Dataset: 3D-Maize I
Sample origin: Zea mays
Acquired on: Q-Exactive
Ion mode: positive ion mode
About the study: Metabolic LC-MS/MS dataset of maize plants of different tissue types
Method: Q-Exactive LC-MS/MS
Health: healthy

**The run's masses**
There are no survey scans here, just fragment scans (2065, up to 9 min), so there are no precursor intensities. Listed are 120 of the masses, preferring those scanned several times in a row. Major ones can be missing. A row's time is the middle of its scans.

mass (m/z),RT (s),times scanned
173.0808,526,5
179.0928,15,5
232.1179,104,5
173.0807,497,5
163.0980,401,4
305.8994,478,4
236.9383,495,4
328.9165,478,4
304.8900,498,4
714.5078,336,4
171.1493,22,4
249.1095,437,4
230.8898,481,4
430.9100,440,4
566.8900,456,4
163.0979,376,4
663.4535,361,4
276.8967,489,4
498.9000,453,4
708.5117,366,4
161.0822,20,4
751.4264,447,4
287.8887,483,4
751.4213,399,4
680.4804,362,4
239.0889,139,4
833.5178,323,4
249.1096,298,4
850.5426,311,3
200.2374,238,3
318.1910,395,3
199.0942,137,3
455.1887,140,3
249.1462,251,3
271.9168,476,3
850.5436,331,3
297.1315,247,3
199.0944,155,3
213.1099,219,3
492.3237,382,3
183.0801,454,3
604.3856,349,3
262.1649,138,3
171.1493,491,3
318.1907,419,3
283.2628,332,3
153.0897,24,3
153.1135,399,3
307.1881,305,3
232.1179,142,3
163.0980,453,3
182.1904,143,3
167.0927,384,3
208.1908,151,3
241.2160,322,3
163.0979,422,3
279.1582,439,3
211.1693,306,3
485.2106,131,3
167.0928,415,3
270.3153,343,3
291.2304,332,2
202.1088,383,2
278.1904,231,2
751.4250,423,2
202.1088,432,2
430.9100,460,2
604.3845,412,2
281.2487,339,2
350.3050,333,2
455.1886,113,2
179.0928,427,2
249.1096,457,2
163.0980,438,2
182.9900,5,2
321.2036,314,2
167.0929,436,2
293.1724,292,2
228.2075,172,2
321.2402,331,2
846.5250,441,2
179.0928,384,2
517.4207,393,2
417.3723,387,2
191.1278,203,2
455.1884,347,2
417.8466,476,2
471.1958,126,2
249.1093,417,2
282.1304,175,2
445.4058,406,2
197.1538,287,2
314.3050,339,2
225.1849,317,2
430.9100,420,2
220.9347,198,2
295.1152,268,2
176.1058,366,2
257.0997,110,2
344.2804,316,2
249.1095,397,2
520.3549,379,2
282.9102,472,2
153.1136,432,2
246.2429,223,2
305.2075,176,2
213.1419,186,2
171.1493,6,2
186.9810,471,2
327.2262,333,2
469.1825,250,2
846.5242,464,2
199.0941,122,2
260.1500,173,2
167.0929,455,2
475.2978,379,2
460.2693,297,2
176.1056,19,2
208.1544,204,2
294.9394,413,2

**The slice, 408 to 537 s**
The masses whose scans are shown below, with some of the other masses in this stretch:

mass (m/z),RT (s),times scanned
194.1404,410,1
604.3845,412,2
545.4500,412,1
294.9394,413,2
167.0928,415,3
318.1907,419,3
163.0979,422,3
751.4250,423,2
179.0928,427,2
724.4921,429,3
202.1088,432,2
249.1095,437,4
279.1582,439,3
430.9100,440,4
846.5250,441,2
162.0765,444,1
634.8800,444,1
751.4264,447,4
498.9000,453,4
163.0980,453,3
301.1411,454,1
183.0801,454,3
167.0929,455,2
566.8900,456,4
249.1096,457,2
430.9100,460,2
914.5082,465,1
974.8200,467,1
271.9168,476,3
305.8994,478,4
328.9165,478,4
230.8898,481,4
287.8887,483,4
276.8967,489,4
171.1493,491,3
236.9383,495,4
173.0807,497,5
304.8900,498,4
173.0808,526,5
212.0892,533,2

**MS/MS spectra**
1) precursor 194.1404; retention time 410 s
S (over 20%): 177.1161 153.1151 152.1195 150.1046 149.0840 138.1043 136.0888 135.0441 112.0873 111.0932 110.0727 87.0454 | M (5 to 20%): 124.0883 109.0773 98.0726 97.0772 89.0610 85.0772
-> The ion is C9H16N5+. Another ion of the same compound would help confirm this.

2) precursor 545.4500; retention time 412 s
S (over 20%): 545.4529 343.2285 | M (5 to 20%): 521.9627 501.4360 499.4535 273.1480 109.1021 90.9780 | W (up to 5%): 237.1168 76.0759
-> Small ions: 109.1021 C8H13+, 76.0759 C3H10NO+.

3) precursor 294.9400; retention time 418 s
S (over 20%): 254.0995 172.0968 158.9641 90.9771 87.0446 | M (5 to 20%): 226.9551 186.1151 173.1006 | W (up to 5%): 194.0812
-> Reads as salt cluster ion.

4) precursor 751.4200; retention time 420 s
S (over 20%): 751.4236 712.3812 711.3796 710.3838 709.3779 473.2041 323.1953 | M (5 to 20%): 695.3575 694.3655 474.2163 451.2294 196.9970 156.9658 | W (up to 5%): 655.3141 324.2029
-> Losses from the precursor: C3H6 to 709.3779, C4H8 to 695.3575.

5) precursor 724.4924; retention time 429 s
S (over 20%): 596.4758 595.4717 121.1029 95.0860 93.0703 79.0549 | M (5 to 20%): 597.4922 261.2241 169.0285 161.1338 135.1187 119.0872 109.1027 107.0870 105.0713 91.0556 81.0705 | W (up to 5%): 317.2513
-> The ion is C40H71NO8P+.
Peak assignments: m/z 79.0549 C6H7+; m/z 81.0705 C6H9+; m/z 93.0703 C7H9+; m/z 95.0860 C7H11+; m/z 161.1338 C12H17+; m/z 597.4922 C39H65O4+ (CH6NO4P lost)

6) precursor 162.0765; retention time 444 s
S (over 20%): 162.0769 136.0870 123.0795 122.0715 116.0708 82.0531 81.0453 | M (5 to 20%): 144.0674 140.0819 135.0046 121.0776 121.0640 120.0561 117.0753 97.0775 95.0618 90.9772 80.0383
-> C6H12NO4+; most likely C6H11NO4 as [M+H]+. No structure assigned. Some main peaks are unassigned, so the spectrum may be mixed.

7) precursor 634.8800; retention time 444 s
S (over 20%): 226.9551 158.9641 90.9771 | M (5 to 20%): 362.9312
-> Reads as salt cluster ion.

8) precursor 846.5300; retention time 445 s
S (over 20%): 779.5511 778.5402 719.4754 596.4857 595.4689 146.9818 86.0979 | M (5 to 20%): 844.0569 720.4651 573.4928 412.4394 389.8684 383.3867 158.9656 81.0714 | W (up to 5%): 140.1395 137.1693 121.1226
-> Ion formula probably C45H78NNaO10P+. Another ion of the same compound would help confirm this.
Peak assignments: m/z 146.9818 C2H5NaO4P+

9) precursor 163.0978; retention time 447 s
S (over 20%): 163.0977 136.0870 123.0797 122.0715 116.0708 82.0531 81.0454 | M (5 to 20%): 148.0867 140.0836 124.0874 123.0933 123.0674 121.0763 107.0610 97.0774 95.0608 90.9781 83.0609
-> The ion is C8H11N4+.
Peak assignments: m/z 81.0454 C4H5N2+ (C4H6N2 lost); m/z 83.0609 C4H7N2+ (C4H4N2 lost); m/z 95.0608 C5H7N2+ (C3H4N2 lost); m/z 107.0610 C6H7N2+ (C2H4N2 lost); m/z 121.0763 C7H9N2+ (CH2N2 lost); m/z 122.0715 C6H8N3+ (C2H3N lost); m/z 123.0674 C5H7N4+ (C3H4 lost); m/z 123.0797 C6H9N3+•; m/z 124.0874 C6H10N3+ (C2HN lost); m/z 136.0870 C7H10N3+ (HCN lost); m/z 163.0977 precursor

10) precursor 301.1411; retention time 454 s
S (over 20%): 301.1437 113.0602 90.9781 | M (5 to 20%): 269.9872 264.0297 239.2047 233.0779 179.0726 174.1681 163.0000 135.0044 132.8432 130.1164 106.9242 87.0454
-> Ion formula probably C16H22NaO4+.

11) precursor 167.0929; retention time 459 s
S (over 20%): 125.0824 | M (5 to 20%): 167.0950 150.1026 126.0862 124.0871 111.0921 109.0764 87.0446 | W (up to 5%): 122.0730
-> C7H11N4O+; most likely C7H10N4O as [M+H]+. No structure assigned.
Candidates for C7H10N4O [M+H]+, with the chance of each: 6% CC(=O)Nc1nc(C)nc(C)n1 (in silico); 5% CC(=O)Nc1nnc(C)c(C)n1 (in silico); 4% N-[6-(methylamino)pyrimidin-4-yl]acetamide, CNc1cc(NC(C)=O)ncn1; 85% not listed
Peak assignments: m/z 109.0764 C6H9N2+ (CH2N2O lost); m/z 111.0921 C6H11N2+ (CN2O lost); m/z 124.0871 C6H10N3+ (HNCO lost); m/z 125.0824 C5H9N4+ (C2H2O lost); m/z 167.0950 precursor

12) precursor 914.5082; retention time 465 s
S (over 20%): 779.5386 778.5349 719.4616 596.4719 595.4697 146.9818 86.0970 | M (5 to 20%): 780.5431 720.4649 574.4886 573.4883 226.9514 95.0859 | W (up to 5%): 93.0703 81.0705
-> Small ions: 95.0859 C7H11+, 86.0970 C5H12N+. Possible markers: 86.0970 (leucine or isoleucine immonium).

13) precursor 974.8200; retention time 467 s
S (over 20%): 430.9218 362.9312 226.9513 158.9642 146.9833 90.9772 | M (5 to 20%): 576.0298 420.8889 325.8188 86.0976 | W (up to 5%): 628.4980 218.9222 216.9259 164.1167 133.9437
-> Reads as salt cluster ion.

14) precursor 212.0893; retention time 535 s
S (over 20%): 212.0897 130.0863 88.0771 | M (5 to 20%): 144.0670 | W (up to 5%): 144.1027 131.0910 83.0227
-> C8H15NNaO4+; most likely C8H15NO4 as [M+Na]+. No structure assigned. Likely class: Carboxylic acids and derivatives.
Candidates for C8H15NO4 [M+Na]+, with the chance of each: 20% CC(=O)OCCN(CCO)C(C)=O (in silico); 4% 2-(2-acetyloxyethylamino)ethyl acetate, CC(=O)OCCNCCOC(C)=O; 76% not listed
Peak assignments: m/z 130.0863 C6H12NO2+ (C2H3NaO2 lost); m/z 144.0670 C6H10NO3+ (C2H5NaO lost); m/z 144.1027 C7H14NO2+ (CHNaO2 lost); m/z 212.0897 precursor

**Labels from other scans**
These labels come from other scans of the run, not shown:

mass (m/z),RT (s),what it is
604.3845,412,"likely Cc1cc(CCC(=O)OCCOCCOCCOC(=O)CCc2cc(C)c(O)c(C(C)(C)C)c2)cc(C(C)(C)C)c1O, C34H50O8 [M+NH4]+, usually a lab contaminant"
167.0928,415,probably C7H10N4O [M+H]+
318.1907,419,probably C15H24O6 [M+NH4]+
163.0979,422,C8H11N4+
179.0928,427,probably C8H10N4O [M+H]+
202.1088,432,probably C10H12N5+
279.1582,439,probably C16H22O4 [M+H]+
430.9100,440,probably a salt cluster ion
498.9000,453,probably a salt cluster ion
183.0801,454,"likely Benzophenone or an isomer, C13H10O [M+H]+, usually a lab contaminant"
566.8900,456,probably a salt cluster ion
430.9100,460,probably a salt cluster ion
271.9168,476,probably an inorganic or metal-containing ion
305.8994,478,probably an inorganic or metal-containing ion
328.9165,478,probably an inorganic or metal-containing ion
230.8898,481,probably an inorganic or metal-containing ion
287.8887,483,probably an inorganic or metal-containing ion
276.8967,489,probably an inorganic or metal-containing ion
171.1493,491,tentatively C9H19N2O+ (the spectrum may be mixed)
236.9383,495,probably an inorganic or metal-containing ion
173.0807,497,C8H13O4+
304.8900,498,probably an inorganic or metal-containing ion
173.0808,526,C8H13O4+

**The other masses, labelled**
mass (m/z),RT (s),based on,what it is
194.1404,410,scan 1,probably C9H16N5+
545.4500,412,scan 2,unknown
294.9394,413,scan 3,probably a salt cluster ion
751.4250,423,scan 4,unknown
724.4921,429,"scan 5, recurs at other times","C40H71NO8P+ (perhaps background, or a peak's tail)"
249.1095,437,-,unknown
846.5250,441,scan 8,tentatively C45H78NNaO10P+
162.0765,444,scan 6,probably C6H11NO4 [M+H]+ (the spectrum may be mixed)
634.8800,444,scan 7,probably a salt cluster ion
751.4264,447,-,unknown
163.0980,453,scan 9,C8H11N4+
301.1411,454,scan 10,tentatively C16H22NaO4+
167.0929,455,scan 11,probably C7H10N4O [M+H]+
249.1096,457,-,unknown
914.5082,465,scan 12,unknown
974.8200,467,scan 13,probably a salt cluster ion
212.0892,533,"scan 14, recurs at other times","probably C8H15NO4 [M+Na]+ (perhaps background, or a peak's tail)"